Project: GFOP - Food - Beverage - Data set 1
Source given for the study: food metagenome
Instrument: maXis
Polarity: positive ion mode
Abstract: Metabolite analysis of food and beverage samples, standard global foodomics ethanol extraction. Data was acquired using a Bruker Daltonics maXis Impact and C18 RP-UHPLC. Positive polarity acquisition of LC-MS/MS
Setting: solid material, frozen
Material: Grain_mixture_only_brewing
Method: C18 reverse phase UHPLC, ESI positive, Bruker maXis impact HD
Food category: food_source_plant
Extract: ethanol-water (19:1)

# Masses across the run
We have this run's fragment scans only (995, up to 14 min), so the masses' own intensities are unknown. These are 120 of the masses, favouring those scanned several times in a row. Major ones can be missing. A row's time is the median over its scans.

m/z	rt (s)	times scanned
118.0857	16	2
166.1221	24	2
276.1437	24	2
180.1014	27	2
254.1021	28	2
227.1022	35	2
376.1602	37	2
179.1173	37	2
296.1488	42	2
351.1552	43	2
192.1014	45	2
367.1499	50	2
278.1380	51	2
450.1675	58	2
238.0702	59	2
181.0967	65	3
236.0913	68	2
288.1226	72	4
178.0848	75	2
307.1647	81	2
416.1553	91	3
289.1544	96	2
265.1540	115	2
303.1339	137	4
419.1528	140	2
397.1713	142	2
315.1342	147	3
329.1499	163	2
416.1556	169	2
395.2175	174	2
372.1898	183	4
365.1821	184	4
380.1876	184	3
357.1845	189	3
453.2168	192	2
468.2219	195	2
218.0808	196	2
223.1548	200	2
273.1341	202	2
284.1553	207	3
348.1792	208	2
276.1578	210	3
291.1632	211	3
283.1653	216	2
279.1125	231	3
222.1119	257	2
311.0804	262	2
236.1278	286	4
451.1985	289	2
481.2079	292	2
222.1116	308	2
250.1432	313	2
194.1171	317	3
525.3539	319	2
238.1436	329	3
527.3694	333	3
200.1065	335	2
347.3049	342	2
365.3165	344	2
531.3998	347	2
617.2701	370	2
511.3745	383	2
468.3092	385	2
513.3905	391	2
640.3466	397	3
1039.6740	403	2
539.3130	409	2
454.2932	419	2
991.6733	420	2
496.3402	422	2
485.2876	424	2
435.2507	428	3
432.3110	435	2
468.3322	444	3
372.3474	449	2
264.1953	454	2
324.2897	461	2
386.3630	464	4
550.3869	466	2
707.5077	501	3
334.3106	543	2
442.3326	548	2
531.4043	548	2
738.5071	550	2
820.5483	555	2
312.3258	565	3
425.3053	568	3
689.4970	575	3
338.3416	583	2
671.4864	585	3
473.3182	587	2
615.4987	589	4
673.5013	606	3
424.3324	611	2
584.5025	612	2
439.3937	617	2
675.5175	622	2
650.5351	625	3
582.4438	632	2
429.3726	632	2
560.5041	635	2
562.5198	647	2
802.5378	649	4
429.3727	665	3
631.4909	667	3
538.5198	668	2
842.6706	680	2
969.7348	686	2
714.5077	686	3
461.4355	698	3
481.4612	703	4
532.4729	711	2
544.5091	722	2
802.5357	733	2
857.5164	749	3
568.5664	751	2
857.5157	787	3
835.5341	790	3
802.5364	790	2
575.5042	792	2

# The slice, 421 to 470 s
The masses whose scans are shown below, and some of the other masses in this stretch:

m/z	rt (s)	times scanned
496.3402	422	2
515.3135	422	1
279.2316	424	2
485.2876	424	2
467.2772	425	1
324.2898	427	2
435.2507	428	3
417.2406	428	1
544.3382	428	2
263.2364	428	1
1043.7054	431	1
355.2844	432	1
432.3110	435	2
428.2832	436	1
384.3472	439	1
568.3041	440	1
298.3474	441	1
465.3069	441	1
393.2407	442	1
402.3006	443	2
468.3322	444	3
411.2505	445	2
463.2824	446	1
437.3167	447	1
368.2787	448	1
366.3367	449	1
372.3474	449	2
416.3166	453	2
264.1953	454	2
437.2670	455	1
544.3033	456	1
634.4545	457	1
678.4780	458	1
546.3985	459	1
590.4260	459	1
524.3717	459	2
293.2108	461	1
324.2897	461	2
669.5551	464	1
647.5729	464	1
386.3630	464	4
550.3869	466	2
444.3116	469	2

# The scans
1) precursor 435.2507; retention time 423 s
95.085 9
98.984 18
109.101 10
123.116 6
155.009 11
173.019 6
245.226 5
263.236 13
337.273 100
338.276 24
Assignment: Tentatively the lipid LPA 18:2 (C21H39O7P, [M+H]+).
Fragment ions:
m/z 95.085 C7H11+
m/z 98.984 H4O4P+
m/z 109.101 C8H13+
m/z 123.116 C9H15+
m/z 245.226 C18H29+
m/z 263.236 C18H31O+
m/z 337.273 C21H37O3+

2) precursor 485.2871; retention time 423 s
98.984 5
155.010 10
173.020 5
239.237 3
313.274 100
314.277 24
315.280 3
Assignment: Lipid LPG 16:0 (C22H45O9P, [M+H]+), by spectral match.
Fragment ions:
m/z 155.010 C3H8O5P+
m/z 173.020 C3H10O6P+
m/z 239.237 C16H31O+
m/z 313.274 C19H37O3+

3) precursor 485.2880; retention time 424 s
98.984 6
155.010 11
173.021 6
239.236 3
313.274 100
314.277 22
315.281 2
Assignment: LPG 16:0, C22H45O9P, [M+H]+ (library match). The spectrum gives chain length, not branching or attachment site.
Fragment ions:
m/z 155.010 C3H8O5P+
m/z 173.021 C3H10O6P+
m/z 239.236 C16H31O+
m/z 313.274 C19H37O3+

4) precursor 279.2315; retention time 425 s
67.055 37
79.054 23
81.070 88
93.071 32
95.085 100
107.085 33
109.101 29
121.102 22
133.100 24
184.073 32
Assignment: The ion is best explained as C18H31O2+.
Fragment ions:
m/z 67.055 C5H7+
m/z 79.054 C6H7+
m/z 81.070 C6H9+
m/z 95.085 C7H11+
m/z 107.085 C8H11+
m/z 109.101 C8H13+
m/z 121.102 C9H13+
m/z 133.100 C10H13+

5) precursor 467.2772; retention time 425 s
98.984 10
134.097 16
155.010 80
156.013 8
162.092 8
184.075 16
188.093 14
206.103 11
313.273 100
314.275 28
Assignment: Ion formula probably C22H44O8P+. Another ion of the same compound would help confirm this.
Fragment ions:
m/z 98.984 H4O4P+
m/z 155.010 C3H8O5P+
m/z 313.273 C19H37O3+

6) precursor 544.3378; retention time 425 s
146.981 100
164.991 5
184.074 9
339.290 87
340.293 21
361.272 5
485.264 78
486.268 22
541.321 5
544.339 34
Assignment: C26H52NNaO7P+; most likely C26H52NO7P as [M+Na]+. No structure assigned. Likely class: Glycerophospholipids.
Fragment ions:
m/z 146.981 C2H5NaO4P+
m/z 339.290 C21H39O3+
m/z 485.264 C23H43NaO7P+
m/z 544.339 C26H52NNaO7P+ precursor

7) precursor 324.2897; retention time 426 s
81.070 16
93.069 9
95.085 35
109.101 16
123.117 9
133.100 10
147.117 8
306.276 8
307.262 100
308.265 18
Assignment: Ion formula C20H38NO2+; adduct and structure open.
Fragment ions:
m/z 81.070 C6H9+
m/z 93.069 C7H9+
m/z 95.085 C7H11+
m/z 109.101 C8H13+
m/z 123.117 C9H15+
m/z 133.100 C10H13+
m/z 147.117 C11H15+
m/z 307.262 C20H35O2+

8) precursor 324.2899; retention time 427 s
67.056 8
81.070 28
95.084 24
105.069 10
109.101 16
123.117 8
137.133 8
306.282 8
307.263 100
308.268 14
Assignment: Ion formula C20H38NO2+; adduct and structure open.
Fragment ions:
m/z 81.070 C6H9+
m/z 105.069 C8H9+
m/z 109.101 C8H13+
m/z 123.117 C9H15+
m/z 137.133 C10H17+
m/z 307.263 C20H35O2+

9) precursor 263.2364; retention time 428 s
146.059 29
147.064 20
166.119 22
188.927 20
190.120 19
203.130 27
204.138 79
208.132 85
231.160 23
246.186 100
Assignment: Ion formula probably C18H31O+. A better scan would help confirm this. Some main peaks are unassigned, so the spectrum may be mixed.

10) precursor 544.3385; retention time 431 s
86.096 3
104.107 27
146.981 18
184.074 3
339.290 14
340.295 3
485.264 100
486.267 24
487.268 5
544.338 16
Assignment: C26H52NNaO7P+; most likely C26H52NO7P as [M+Na]+. No structure assigned.
Fragment ions:
m/z 104.107 C5H14NO+
m/z 146.981 C2H5NaO4P+
m/z 339.290 C21H39O3+
m/z 485.264 C23H43NaO7P+
m/z 544.338 C26H52NNaO7P+ precursor

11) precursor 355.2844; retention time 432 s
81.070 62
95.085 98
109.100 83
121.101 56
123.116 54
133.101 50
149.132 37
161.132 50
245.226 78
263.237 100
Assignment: C21H39O4+; most likely C21H38O4 as [M+H]+. No structure assigned.
Fragment ions:
m/z 81.070 C6H9+
m/z 95.085 C7H11+
m/z 109.100 C8H13+
m/z 121.101 C9H13+
m/z 123.116 C9H15+
m/z 133.101 C10H13+
m/z 149.132 C11H17+
m/z 161.132 C12H17+
m/z 245.226 C18H29+
m/z 263.237 C18H31O+

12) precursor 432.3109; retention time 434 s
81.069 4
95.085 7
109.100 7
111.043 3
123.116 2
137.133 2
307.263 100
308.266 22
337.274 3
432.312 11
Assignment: Fragments with one fitting formula: 109.100 C8H13+, 95.085 C7H11+.

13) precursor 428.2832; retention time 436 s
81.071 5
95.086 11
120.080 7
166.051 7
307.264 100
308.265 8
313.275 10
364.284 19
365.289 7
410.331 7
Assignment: Ion formula probably C23H42NO4S+.
Fragment ions:
m/z 95.086 C7H11+
m/z 120.080 C8H10N+
m/z 307.264 C20H35O2+
m/z 364.284 C22H38NO3+

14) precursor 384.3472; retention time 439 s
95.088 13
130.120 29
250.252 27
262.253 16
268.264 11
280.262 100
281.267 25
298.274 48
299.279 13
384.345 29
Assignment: Tentatively the lipid Cer 23:1;O2 (C23H45NO3, [M+H]+).
Fragment ions:
m/z 250.252 C17H32N+
m/z 280.262 C18H34NO+
m/z 298.274 C18H36NO2+
m/z 384.345 C23H46NO3+ precursor

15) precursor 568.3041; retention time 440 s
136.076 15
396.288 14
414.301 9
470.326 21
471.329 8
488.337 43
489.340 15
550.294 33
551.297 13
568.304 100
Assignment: Ranked ion formulas (unconfirmed): C24H52NNaO8PS+ 0.12. Losses from the precursor: H2O to 550.294, HPO3 to 488.337, H3PO4 to 470.326. Fragments with one fitting formula: 136.076 C8H10NO+. Commonly read as 136.076 (tyrosine immonium), though other structures fit.

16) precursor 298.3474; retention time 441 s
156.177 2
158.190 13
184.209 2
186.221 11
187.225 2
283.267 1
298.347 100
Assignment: Ion formula C20H44N+; adduct and structure open.
Fragment ions:
m/z 158.190 C10H24N+
m/z 186.221 C12H28N+
m/z 298.347 C20H44N+ precursor

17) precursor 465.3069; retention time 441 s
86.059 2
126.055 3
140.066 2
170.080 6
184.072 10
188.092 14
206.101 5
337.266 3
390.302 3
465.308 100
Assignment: Fragments with one fitting formula: 126.055 C6H8NO2+, 86.059 C4H8NO+.

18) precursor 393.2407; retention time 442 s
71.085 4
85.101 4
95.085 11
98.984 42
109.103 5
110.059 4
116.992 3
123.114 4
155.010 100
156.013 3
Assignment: Ion formula C19H38O6P+; adduct and structure open.
Fragment ions:
m/z 71.085 C5H11+
m/z 85.101 C6H13+
m/z 95.085 C7H11+
m/z 98.984 H4O4P+
m/z 155.010 C3H8O5P+

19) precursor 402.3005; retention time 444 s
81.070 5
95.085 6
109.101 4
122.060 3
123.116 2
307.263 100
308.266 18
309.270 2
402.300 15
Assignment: Ion formula probably C25H40NO3+.
Fragment ions:
m/z 81.070 C6H9+
m/z 95.085 C7H11+
m/z 109.101 C8H13+
m/z 307.263 C20H35O2+
m/z 402.300 C25H40NO3+ precursor

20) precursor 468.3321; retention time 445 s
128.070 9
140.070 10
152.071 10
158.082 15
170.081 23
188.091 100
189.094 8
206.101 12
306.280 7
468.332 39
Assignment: Ion C26H46NO6+; neutral C26H45NO6, RDBE 5; structure open.
Fragment ions:
m/z 128.070 C6H10NO2+
m/z 140.070 C7H10NO2+
m/z 152.071 C8H10NO2+
m/z 170.081 C8H12NO3+
m/z 188.091 C8H14NO4+
m/z 206.101 C8H16NO5+
m/z 468.332 C26H46NO6+ precursor

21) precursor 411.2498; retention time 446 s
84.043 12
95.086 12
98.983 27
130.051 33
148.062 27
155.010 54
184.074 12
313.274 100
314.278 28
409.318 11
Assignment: Probably LPA 16:0, C19H39O7P, as [M+H]+. A better scan would help confirm this.
Fragment ions:
m/z 95.086 C7H11+
m/z 98.983 H4O4P+
m/z 155.010 C3H8O5P+
m/z 313.274 C19H37O3+

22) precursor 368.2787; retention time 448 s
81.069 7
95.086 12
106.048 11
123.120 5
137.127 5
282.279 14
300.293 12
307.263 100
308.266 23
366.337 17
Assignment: Ranked ion formulas (unconfirmed): C21H38NO4+ 0.64. If C21H38NO4+: assigned ions: 307.263 C20H35O2+, 282.279 C18H36NO+, 95.086 C7H11+, 81.069 C6H9+.

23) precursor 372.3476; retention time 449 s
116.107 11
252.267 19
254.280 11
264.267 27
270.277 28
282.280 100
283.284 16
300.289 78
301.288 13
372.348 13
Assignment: C22H46NO3+; most likely C22H45NO3 as [M+H]+. No structure assigned.
Fragment ions:
m/z 116.107 C6H14NO+
m/z 252.267 C17H34N+
m/z 270.277 C17H36NO+
m/z 282.280 C18H36NO+
m/z 300.289 C18H38NO2+
m/z 301.288 C22H37+
m/z 372.348 C22H46NO3+ precursor

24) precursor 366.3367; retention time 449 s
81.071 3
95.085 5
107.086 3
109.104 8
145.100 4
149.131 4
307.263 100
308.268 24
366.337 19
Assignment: C23H44NO2+; most likely C23H44NO2 as [M]+. No structure assigned.
Fragment ions:
m/z 95.085 C7H11+
m/z 149.131 C11H17+
m/z 307.263 C20H35O2+
m/z 366.337 C23H44NO2+ precursor

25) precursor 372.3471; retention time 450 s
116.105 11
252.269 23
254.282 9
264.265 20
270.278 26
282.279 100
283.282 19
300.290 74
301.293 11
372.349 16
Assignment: C22H46NO3+; most likely C22H45NO3 as [M+H]+. No structure assigned.
Fragment ions:
m/z 252.269 C17H34N+
m/z 254.282 C17H36N+
m/z 270.278 C17H36NO+
m/z 282.279 C18H36NO+
m/z 300.290 C18H38NO2+
m/z 372.349 C22H46NO3+ precursor

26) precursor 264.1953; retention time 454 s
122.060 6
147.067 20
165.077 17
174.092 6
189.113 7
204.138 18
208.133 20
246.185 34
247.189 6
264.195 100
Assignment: C16H26NO2+; most likely C16H25NO2 as [M+H]+. No structure assigned.
Fragment ions:
m/z 122.060 C7H8NO+
m/z 147.067 C9H9NO+•
m/z 204.138 C13H18NO+
m/z 208.133 C12H18NO2+
m/z 246.185 C16H24NO+
m/z 264.195 C16H26NO2+ precursor

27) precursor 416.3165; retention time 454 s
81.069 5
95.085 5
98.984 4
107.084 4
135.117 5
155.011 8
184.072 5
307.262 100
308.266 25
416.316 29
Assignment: Ranked ion formulas (unconfirmed): C26H42NO3+ 0.74. If C26H42NO3+: peaks explained: 307.262 C20H35O2+, 135.117 C10H15+, 95.085 C7H11+, 81.069 C6H9+.

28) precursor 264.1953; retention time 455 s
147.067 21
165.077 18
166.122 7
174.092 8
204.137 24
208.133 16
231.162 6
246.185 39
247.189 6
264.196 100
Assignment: C16H26NO2+; most likely C16H25NO2 as [M+H]+. No structure assigned.
Fragment ions:
m/z 147.067 C9H9NO+•
m/z 165.077 C9H11NO2+•
m/z 166.122 C10H16NO+
m/z 204.137 C13H18NO+
m/z 208.133 C12H18NO2+
m/z 246.185 C16H24NO+
m/z 264.196 C16H26NO2+ precursor

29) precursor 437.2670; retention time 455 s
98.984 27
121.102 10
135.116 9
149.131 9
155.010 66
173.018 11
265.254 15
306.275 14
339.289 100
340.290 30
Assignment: [M+H]+ of C21H41O7P. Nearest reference: LPA 18:1; the fit is partial.
Fragment ions:
m/z 98.984 H4O4P+
m/z 135.116 C10H15+
m/z 149.131 C11H17+
m/z 155.010 C3H8O5P+
m/z 339.289 C21H39O3+

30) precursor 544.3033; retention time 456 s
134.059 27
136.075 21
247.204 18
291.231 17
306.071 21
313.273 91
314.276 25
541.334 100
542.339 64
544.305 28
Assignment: No confident match or formula.

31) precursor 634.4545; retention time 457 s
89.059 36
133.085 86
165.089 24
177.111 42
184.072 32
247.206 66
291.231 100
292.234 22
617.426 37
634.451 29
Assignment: Formula C33H60O10, ion [M+NH4]+. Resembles Nonoxynol-9 (C(CCCCCC)CCc1ccc(OCCOCCOCCOCCOCCOCCOCCOCCOCCO)cc1) but not peak for peak; possibly an isomer.
Fragment ions:
m/z 89.059 C4H9O2+
m/z 133.085 C6H13O3+
m/z 177.111 C8H17O4+
m/z 247.206 C17H27O+
m/z 291.231 C19H31O2+
m/z 617.426 C33H61O10+
m/z 634.451 C33H64NO10+ precursor

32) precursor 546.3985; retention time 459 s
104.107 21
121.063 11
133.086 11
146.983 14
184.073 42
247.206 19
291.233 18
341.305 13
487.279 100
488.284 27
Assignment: Fragments with one fitting formula: 104.107 C5H14NO+. Commonly read as 104.107 (choline), though other structures fit.

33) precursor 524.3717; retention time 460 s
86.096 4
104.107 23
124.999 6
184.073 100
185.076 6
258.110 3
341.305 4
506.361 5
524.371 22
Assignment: lysophosphatidylcholine; LPC 18:0; C26H54NO7P; [M+H]+.
Fragment ions:
m/z 104.107 C5H14NO+
m/z 124.999 C2H6O4P+
m/z 184.073 C5H15NO4P+
m/z 341.305 C21H41O3+
m/z 506.361 C26H53NO6P+
m/z 524.371 C26H55NO7P+ precursor

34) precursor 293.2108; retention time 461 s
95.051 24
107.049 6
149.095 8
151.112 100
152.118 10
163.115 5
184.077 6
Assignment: Ion formula C18H29O3+; adduct and structure open.
Fragment ions:
m/z 107.049 C7H7O+
m/z 149.095 C10H13O+
m/z 151.112 C10H15O+
Chance of each structure for C18H28O3 [M+H]+:
FA 18:4+1O, CCC=CCC1C(=O)C=CC1CCCCCCCC(=O)O, p=0.07
12,13(S)-EOTrE, CCC=CCC1OC1=CC=CCCCCCCCC(=O)O, p=0.04
other, p=0.89

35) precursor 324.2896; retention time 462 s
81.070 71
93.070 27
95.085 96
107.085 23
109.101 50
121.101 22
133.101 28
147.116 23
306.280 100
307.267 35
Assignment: Ion formula C20H38NO2+; adduct and structure open.
Fragment ions:
m/z 81.070 C6H9+
m/z 93.070 C7H9+
m/z 95.085 C7H11+
m/z 107.085 C8H11+
m/z 109.101 C8H13+
m/z 121.101 C9H13+
m/z 133.101 C10H13+
m/z 147.116 C11H15+
m/z 306.280 C20H36NO+

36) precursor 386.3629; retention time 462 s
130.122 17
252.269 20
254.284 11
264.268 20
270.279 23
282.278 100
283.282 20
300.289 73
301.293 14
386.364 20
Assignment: C23H48NO3+; most likely C23H47NO3 as [M+H]+. No structure assigned.
Fragment ions:
m/z 130.122 C7H16NO+
m/z 252.269 C17H34N+
m/z 254.284 C17H36N+
m/z 270.279 C17H36NO+
m/z 282.278 C18H36NO+
m/z 300.289 C18H38NO2+
m/z 386.364 C23H48NO3+ precursor

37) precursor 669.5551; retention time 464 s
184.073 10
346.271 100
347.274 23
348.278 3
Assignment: Ion formula probably C40H74N2NaO4+.

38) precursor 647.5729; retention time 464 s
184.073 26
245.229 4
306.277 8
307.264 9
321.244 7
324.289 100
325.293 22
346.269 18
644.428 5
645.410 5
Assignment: Ion formula probably C40H75N2O4+.
Fragment ions:
m/z 306.277 C20H36NO+
m/z 307.264 C20H35O2+
m/z 324.289 C20H38NO2+

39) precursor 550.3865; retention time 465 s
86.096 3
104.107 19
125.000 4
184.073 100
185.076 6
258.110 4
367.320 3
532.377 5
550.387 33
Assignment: Fragments are those of a lysophosphatidylcholine. Mass fits LPC 20:1, C28H56NO7P, as [M+H]+. Double-bond position and branching are not determined.
Fragment ions:
m/z 104.107 C5H14NO+
m/z 125.000 C2H6O4P+
m/z 184.073 C5H15NO4P+
m/z 258.110 C8H21NO6P+
m/z 532.377 C28H55NO6P+
m/z 550.387 C28H57NO7P+ precursor

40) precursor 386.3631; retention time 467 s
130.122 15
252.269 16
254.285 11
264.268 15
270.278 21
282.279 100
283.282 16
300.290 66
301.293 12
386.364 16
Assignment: C23H48NO3+; most likely C23H47NO3 as [M+H]+. No structure assigned.
Fragment ions:
m/z 130.122 C7H16NO+
m/z 252.269 C17H34N+
m/z 254.285 C17H36N+
m/z 270.278 C17H36NO+
m/z 282.279 C18H36NO+
m/z 300.290 C18H38NO2+
m/z 386.364 C23H48NO3+ precursor

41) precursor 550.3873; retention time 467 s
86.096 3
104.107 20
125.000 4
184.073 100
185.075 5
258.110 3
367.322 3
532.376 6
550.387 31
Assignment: lysophosphatidylcholine; LPC 20:1; C28H56NO7P; [M+H]+.
Fragment ions:
m/z 104.107 C5H14NO+
m/z 125.000 C2H6O4P+
m/z 184.073 C5H15NO4P+
m/z 532.376 C28H55NO6P+
m/z 550.387 C28H57NO7P+ precursor

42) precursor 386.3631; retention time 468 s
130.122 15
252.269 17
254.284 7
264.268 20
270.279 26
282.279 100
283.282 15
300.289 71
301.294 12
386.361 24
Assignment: C23H48NO3+; most likely C23H47NO3 as [M+H]+. No structure assigned.
Fragment ions:
m/z 130.122 C7H16NO+
m/z 252.269 C17H34N+
m/z 254.284 C17H36N+
m/z 270.279 C17H36NO+
m/z 282.279 C18H36NO+
m/z 300.289 C18H38NO2+
m/z 386.361 C23H48NO3+ precursor

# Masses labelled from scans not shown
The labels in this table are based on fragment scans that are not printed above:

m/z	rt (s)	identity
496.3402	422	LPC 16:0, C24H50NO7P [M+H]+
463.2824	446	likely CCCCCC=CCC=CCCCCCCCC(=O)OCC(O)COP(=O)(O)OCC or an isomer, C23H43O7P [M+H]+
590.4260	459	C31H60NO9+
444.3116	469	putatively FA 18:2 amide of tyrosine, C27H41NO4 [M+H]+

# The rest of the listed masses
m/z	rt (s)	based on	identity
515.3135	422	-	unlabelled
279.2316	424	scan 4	C18H31O2+
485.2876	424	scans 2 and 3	putatively LPG 16:0, C22H45O9P [M+H]+
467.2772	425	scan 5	tentatively C22H44O8P+
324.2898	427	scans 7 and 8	C20H38NO2+
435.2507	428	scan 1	tentatively LPA 18:2, C21H39O7P [M+H]+
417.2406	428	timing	probably [M+H-H2O]+ of the molecule that gives 435.2507 (tentatively LPA 18:2)
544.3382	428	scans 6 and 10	probably C26H52NO7P [M+Na]+
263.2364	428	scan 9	tentatively C18H31O+ (the spectrum may be mixed)
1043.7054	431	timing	probably [2M+H]+ of the molecule that gives 544.3382 (C26H52NO7P)
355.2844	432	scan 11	probably C21H38O4 [M+H]+
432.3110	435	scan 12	unlabelled
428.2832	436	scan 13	tentatively C23H42NO4S+
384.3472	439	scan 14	tentatively Cer 23:1;O2, C23H45NO3 [M+H]+
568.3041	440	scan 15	unlabelled
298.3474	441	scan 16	C20H44N+
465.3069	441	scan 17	unlabelled
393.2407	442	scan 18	C19H38O6P+
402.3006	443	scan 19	tentatively C25H40NO3+
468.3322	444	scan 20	C26H46NO6+
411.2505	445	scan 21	likely LPA 16:0, C19H39O7P [M+H]+
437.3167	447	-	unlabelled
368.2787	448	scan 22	unlabelled
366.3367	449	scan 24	probably C23H44NO2 [M]+
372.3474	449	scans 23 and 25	probably C22H45NO3 [M+H]+
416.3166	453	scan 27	unlabelled
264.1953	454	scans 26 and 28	probably C16H25NO2 [M+H]+
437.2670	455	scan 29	tentatively LPA 18:1 or an isomer, C21H41O7P [M+H]+
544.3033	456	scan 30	unlabelled
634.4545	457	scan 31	tentatively Nonoxynol-9 or an isomer, C33H60O10 [M+NH4]+, usually a lab contaminant
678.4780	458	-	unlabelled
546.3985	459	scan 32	unlabelled
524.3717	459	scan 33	LPC 18:0, C26H54NO7P [M+H]+
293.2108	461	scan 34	C18H29O3+
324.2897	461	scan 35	C20H38NO2+
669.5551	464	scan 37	tentatively C40H74N2NaO4+
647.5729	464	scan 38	tentatively C40H75N2O4+
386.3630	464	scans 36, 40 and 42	probably C23H47NO3 [M+H]+
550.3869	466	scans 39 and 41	LPC 20:1, C28H56NO7P [M+H]+

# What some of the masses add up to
- At 428 s, 2 masses probably come from one molecule, tentatively LPA 18:2 (C21H39O7P): 435.2507 [M+H]+ and 417.2406 [M+H-H2O]+.
- At 428 s, 2 masses probably come from one molecule, C26H52NO7P: 544.3382 [M+Na]+ and 1043.7054 [2M+H]+.